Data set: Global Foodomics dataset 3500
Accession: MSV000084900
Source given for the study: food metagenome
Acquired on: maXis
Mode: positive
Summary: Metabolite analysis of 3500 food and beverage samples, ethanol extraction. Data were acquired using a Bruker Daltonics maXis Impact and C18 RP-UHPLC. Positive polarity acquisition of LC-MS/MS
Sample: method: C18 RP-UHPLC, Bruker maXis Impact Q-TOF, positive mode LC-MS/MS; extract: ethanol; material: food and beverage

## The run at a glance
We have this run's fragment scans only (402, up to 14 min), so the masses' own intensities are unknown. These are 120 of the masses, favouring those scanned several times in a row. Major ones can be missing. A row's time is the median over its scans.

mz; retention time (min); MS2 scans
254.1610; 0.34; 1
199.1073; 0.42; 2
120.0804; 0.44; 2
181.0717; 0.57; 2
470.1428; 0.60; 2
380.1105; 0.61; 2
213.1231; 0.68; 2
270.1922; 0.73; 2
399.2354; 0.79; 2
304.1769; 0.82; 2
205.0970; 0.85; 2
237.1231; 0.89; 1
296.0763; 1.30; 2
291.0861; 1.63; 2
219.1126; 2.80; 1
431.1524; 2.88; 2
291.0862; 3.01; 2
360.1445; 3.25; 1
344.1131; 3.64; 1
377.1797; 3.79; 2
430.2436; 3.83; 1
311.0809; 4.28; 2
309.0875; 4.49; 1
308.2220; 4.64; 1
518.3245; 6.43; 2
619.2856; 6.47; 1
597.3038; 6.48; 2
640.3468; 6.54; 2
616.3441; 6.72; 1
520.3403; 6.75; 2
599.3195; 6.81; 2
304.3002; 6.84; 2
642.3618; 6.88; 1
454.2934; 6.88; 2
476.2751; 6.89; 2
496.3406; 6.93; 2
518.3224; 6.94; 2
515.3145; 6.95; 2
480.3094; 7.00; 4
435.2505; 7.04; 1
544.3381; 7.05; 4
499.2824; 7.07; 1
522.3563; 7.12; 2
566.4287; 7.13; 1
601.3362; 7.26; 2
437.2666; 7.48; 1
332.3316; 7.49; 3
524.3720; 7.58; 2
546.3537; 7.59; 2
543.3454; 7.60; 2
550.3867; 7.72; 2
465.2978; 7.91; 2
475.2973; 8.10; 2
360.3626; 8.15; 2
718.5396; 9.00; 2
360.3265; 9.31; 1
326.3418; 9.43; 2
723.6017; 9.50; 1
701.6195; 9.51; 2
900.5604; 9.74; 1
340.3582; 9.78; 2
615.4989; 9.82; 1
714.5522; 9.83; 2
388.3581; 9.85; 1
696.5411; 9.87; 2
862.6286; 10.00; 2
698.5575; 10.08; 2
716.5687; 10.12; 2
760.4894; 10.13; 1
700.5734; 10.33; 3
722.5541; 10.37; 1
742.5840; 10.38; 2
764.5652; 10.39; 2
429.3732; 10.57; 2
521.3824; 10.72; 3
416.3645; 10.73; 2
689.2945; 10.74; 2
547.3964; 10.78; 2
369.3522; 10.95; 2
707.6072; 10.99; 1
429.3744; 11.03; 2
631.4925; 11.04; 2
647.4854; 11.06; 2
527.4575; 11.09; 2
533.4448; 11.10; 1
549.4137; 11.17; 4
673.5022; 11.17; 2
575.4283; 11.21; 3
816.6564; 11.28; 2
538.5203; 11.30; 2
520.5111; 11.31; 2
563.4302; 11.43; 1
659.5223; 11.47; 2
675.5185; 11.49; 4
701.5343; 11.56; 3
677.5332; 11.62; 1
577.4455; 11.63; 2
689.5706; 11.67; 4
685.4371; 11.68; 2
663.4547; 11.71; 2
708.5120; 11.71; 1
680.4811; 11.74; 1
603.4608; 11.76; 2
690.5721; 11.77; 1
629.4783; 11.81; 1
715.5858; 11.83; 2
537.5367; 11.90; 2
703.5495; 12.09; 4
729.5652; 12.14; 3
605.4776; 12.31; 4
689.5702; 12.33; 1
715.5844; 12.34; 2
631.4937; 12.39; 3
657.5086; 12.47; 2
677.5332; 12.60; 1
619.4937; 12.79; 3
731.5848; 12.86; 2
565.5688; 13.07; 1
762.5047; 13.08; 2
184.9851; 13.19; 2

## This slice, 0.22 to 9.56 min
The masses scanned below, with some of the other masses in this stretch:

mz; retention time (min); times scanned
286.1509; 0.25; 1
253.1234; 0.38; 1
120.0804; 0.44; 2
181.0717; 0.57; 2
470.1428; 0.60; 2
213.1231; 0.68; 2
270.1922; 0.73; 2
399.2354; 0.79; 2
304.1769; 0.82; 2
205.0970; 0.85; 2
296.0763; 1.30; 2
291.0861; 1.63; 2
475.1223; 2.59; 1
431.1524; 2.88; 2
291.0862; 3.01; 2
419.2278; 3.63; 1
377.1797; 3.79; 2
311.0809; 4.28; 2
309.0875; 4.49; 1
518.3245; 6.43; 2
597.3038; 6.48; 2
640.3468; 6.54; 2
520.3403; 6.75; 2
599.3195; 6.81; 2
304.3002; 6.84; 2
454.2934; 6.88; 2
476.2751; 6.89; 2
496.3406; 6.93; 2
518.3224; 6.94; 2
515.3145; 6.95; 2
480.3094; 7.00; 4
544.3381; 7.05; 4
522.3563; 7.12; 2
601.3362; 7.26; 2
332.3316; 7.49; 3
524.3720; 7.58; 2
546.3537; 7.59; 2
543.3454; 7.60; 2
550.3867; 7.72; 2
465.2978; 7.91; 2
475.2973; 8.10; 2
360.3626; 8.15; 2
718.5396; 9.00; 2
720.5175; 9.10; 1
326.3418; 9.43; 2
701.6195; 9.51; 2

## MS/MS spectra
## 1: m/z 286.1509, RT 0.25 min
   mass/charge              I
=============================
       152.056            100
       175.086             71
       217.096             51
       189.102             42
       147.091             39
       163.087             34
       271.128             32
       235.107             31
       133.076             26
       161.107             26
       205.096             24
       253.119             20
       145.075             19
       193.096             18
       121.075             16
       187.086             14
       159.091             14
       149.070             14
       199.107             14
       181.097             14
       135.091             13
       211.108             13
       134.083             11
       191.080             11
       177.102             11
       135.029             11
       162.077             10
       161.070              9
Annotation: Low-mass fragments fit 161.107 C10H13N2+, 159.091 C10H11N2+, 147.091 C9H11N2+, 145.075 C9H9N2+, 135.091 C8H11N2+, 133.076 C8H9N2+, 121.075 C7H9N2+.

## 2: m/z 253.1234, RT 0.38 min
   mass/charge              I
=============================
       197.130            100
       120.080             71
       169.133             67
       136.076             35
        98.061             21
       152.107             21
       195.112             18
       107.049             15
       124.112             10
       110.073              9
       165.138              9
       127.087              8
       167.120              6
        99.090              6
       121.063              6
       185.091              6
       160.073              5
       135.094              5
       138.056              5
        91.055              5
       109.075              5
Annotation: Low-mass fragments fit 107.049 C7H7O+.

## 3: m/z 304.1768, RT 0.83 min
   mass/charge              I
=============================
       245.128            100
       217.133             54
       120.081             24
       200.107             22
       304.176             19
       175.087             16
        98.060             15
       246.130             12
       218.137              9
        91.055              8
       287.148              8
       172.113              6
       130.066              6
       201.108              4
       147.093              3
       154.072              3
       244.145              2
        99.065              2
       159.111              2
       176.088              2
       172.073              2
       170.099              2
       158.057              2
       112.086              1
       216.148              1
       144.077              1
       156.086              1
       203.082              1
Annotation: [M+H]+ of C15H21N5O2; probably N=C(N)NCCCC1NC(=O)C(Cc2ccccc2)NC1=O or a near isomer. Confidence 0.79. Class: Carboxylic acids and derivatives.
Annotated peaks:
- 98.060: C5H8NO+
- 120.081: C8H10N+
- 175.087: C10H11N2O+
- 200.107: C13H14NO+
- 217.133: C13H17N2O+ loss of C2H5N3O
- 245.128: C14H17N2O2+ loss of CH5N3
- 287.148: C15H19N4O2+ loss of NH3
- 304.176: C15H22N5O2+ (precursor)

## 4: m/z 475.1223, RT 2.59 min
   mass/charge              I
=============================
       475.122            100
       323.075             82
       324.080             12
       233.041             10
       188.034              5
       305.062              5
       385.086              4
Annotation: Likely formula C21H24O11 ([M+Na]+, ion C21H24NaO11+). Another ion of the same compound would help confirm this. Confidence 0.79.
Annotated peaks:
- 233.041: C10H10NaO5+
- 305.062: C13H14NaO7+
- 323.075: C15H15O8+
- 475.122: C21H24NaO11+ (precursor)

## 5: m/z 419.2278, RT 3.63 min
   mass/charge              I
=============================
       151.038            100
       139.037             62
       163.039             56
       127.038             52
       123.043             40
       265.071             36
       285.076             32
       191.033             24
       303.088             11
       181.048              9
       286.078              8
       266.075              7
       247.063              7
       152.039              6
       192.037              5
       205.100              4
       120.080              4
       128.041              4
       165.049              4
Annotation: Ion formula probably C21H31N4O5+. Confidence 0.60.
Annotated peaks:
- 120.080: C8H10N+
- 123.043: C7H7O2+
- 127.038: C6H7O3+
- 139.037: C5H5N3O2+•
- 151.038: C8H7O3+
- 163.039: C9H7O3+
- 165.049: C4H9N2O5+
- 181.048: C9H9O4+
- 191.033: C10H7O4+
- 205.100: C16H13+

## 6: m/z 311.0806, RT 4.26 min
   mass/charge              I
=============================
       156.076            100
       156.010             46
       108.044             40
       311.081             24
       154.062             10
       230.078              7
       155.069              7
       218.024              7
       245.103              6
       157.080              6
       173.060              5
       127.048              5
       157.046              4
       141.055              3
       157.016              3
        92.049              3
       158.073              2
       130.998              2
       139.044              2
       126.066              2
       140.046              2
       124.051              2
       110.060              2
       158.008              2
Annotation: [M+H]+ of C12H14N4O4S, probably Sulfadimethoxine, COc1cc(NS(=O)(=O)c2ccc(N)cc2)nc(OC)n1. Confidence 0.78. Class: Benzene and substituted derivatives.
Possible structures for C12H14N4O4S [M+H]+ (probability):
- 0.78 Sulfadimethoxine, COc1cc(NS(=O)(=O)c2ccc(N)cc2)nc(OC)n1
- 0.09 sulphamoprine, COc1cc(OC)nc(NS(=O)(=O)c2ccc(N)cc2)n1
- 0.05 Sulfadoxine, COc1ncnc(NS(=O)(=O)c2ccc(N)cc2)c1OC
- 0.08 something else
Annotated peaks:
- 108.044: C6H6NO+
- 154.062: C8H10O3+•
- 156.010: C6H6NO2S+ (piece *S(=O)(=O)c1ccc(N)cc1)
- 156.076: C6H10N3O2+ (piece *Nc1cc(OC)nc(OC)n1)
- 218.024: C6H8N3O4S+ (piece *S(=O)(=O)Nc1cc(OC)nc(OC)n1)
- 245.103: C12H13N4O2+ loss of H2O2S
- 311.081: C12H15N4O4S+ (precursor)

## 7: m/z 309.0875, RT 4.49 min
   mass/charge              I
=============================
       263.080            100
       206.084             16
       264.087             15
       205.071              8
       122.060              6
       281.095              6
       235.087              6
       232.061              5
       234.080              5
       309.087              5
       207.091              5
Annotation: [M+H]+ of C17H12N2O4, probably Flazin, O=C(O)c1cc2c([nH]c3ccccc32)c(-c2ccc(CO)o2)n1. Confidence 0.81. Class: Harmala alkaloids.
Possible structures for C17H12N2O4 [M+H]+ (probability):
- 0.81 Flazin, O=C(O)c1cc2c([nH]c3ccccc32)c(-c2ccc(CO)o2)n1
- 0.19 something else
Annotated peaks:
- 122.060: C7H8NO+
- 206.084: C14H10N2+•
- 207.091: C14H11N2+
- 232.061: C12H10NO4+ loss of C5H3N
- 235.087: C15H11N2O+ loss of C2H2O3
- 263.080: C16H11N2O2+ loss of CH2O2
- 309.087: C17H13N2O4+ (precursor)

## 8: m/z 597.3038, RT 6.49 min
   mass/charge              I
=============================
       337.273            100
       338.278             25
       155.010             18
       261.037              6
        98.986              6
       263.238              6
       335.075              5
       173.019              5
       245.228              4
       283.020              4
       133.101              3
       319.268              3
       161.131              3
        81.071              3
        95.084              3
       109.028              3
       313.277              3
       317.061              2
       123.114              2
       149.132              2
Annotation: Tentatively the lipid LPI 18:2 (C27H49O12P, [M+H]+). Confidence 0.67.
Annotated peaks:
- 155.010: C3H8O5P+
- 261.037: C6H14O9P+
- 335.075: C9H20O11P+
- 337.273: C21H37O3+

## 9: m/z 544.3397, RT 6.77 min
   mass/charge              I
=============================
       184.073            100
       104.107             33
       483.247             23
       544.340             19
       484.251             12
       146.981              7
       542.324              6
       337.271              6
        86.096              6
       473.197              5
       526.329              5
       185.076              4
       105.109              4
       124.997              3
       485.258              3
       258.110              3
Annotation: Probably LPC 20:4, C28H50NO7P, as [M+H]+. Confidence 0.73.
Annotated peaks:
- 86.096: C5H12N+
- 104.107: C5H14NO+
- 184.073: C5H15NO4P+
- 526.329: C28H49NO6P+ loss of H2O
- 544.340: C28H51NO7P+ (precursor)

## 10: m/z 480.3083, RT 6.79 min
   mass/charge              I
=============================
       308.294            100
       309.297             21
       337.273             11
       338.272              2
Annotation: Likely formula C23H46NO7P ([M+H]+, ion C23H47NO7P+). Confidence 0.74. Class: Glycerophospholipids.
Possible structures for C23H46NO7P [M+H]+ (probability):
- 0.77 GP-NAE 18:1, CCCCCCC=CCCCCCCCCCC(=O)NCCOP(=O)(O)OCC(O)CO
- 0.03 CCCCCCCCCCCCCCCC=CC(=O)C(CN)OP(=O)(O)OCC(O)CO
- 0.20 something else
Annotated peaks:
- 308.294: C20H38NO+
- 337.273: C21H37O3+

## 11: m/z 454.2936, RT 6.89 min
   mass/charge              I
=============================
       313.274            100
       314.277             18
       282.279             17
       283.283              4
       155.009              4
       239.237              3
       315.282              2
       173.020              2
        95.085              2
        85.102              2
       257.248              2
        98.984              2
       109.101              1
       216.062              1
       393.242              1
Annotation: lysophosphatidylethanolamine; LPE 16:0; C21H44NO7P; [M+H]+. The spectrum gives chain length, not branching or attachment site.
Annotated peaks:
- 282.279: C18H36NO+
- 313.274: C19H37O3+

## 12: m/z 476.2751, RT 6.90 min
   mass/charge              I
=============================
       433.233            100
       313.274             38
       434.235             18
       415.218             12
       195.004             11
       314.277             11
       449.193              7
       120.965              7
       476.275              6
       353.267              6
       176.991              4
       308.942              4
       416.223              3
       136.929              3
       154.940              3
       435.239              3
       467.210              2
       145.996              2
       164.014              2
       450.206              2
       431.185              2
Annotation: Appears at about the same time as scan 11, and together they fit one molecule, C21H44NO7P, as [M+H]+ there and [M+Na]+ here. So this ion is probably C21H44NNaO7P+.
Annotated peaks:
- 176.991: C3H7NaO5P+
- 313.274: C19H37O3+
- 433.233: C19H39NaO7P+ loss of C2H5N
- 476.275: C21H44NNaO7P+ (precursor)

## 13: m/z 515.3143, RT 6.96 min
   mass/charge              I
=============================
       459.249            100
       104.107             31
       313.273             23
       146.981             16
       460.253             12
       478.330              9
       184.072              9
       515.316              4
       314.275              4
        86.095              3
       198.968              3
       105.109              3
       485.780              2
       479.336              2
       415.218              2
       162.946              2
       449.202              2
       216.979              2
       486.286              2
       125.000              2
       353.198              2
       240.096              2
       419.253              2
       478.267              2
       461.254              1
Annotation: Mass differences fit C4H8 to 459.249. Low-mass fragments fit 104.107 C5H14NO+. Often a marker: 104.107 (choline); isomers are possible.

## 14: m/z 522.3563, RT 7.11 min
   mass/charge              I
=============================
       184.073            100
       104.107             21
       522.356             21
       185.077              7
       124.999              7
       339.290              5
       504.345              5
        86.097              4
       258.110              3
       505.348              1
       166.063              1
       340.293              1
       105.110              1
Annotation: Level 3: LPC 18:1 | C26H52NO7P | [M+H]+.
Annotated peaks:
- 104.107: C5H14NO+
- 124.999: C2H6O4P+
- 184.073: C5H15NO4P+
- 339.290: C21H39O3+
- 504.345: C26H51NO6P+ loss of H2O
- 522.356: C26H53NO7P+ (precursor)

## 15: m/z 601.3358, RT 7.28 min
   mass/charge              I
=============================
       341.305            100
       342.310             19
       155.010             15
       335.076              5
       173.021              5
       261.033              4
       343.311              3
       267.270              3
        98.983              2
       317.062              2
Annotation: Probably LPI 18:0, C27H53O12P, as [M+H]+. Confidence 0.78.
Annotated peaks:
- 155.010: C3H8O5P+
- 173.021: C3H10O6P+
- 341.305: C21H41O3+

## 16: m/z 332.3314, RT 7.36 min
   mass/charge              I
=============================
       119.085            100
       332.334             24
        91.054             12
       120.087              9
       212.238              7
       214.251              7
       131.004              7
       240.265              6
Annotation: [M]+ of C23H42N; probably dodecyl-[(4-ethylphenyl)methyl]-dimethylazanium, CCCCCCCCCCCC[N+](C)(C)Cc1ccc(CC)cc1 or a near isomer. Confidence 0.72. Class: Benzene and substituted derivatives.
Annotated peaks:
- 91.054: C7H7+
- 119.085: C9H11+
- 332.334: C23H42N+ (precursor)

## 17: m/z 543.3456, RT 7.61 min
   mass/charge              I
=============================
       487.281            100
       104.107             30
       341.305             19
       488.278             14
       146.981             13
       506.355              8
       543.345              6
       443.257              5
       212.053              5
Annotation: Mass differences fit C4H8 to 487.281. Low-mass fragments fit 104.107 C5H14NO+. Often a marker: 104.107 (choline); isomers are possible.

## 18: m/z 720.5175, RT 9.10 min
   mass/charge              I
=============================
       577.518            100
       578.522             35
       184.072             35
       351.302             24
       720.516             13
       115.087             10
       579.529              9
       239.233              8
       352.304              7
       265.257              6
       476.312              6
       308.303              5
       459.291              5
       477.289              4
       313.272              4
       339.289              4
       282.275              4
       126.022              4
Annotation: Tentatively the lipid PS O-32:1 (C38H74NO9P, [M+H]+). Confidence 0.61.
Annotated peaks:
- 184.072: C5H15NO4P+
- 476.312: C24H47NO6P+
- 577.518: C37H69O4+
- 720.516: C38H75NO9P+ (precursor)

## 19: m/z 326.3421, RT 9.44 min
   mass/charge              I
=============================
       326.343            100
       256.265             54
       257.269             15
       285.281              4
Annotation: The ion is C21H44NO+. A better scan would help confirm this.

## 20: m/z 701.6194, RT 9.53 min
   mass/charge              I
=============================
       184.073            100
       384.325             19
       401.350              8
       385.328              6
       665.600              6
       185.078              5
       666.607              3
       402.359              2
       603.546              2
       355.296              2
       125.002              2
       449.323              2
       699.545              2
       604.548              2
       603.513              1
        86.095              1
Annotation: Tentative formulas, best first: C44H81N2O4+, score 0.73. If C44H81N2O4+: peaks explained: 401.350 C26H45N2O+, 384.325 C26H42NO+.

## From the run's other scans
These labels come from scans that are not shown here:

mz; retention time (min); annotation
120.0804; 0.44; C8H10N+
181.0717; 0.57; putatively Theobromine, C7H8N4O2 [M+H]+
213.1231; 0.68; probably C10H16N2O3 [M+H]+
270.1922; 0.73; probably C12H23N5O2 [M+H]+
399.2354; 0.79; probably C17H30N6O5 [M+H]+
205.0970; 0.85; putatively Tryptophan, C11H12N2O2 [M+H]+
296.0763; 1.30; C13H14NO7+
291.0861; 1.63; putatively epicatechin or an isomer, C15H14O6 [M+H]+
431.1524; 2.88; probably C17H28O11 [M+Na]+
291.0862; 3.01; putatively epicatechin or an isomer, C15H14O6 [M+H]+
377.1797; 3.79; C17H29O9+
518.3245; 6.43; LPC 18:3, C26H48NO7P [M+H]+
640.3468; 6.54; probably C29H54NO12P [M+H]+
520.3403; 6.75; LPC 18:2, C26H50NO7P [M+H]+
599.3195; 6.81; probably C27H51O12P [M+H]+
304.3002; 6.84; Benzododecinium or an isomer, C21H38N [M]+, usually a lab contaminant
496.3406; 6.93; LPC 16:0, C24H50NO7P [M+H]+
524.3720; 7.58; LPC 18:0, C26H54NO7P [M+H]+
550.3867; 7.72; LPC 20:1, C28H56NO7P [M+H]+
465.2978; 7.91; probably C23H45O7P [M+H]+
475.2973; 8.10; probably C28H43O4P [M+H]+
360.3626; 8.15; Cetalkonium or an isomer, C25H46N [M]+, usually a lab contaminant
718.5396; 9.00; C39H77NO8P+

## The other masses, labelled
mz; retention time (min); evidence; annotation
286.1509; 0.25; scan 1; unassigned
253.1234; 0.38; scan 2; unassigned
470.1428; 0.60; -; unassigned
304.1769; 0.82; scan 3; likely N=C(N)NCCCC1NC(=O)C(Cc2ccccc2)NC1=O or an isomer, C15H21N5O2 [M+H]+
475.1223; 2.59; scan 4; probably C21H24O11 [M+Na]+
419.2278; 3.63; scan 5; tentatively C21H31N4O5+
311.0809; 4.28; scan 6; likely Sulfadimethoxine, C12H14N4O4S [M+H]+, often an added standard
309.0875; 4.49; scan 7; likely Flazin, C17H12N2O4 [M+H]+
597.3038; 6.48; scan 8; tentatively LPI 18:2, C27H49O12P [M+H]+
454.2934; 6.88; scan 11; LPE 16:0, C21H44NO7P [M+H]+
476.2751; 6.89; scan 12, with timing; probably [M+Na]+ of the molecule that gives 454.2934 (LPE 16:0)
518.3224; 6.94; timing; probably [M+Na]+ of the molecule that gives 496.3406 (LPC 16:0)
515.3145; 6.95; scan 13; unassigned
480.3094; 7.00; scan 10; probably C23H46NO7P [M+H]+
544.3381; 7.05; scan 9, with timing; likely LPC 20:4, C28H50NO7P [M+H]+, though it may just be [M+Na]+ of the molecule that gives 522.3563 (LPC 18:1)
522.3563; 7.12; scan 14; LPC 18:1, C26H52NO7P [M+H]+
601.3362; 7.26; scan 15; likely LPI 18:0, C27H53O12P [M+H]+
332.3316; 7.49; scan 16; likely dodecyl-[(4-ethylphenyl)methyl]-dimethylazanium or an isomer, C23H42N [M]+, usually a lab contaminant
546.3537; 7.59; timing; probably [M+Na]+ of the molecule that gives 524.3720 (LPC 18:0)
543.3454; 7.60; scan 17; unassigned
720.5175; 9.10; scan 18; tentatively PS O-32:1, C38H74NO9P [M+H]+
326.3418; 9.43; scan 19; probably C21H44NO+
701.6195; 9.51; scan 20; unassigned

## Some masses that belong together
- At 6.88 min, 2 masses probably come from one molecule, LPE 16:0 (C21H44NO7P): 454.2934 [M+H]+ and 476.2751 [M+Na]+.
- At 6.93 min, 2 masses probably come from one molecule, LPC 16:0 (C24H50NO7P): 496.3406 [M+H]+ and 518.3224 [M+Na]+.
- At 7.58 min, 2 masses probably come from one molecule, LPC 18:0 (C26H54NO7P): 524.3720 [M+H]+ and 546.3537 [M+Na]+.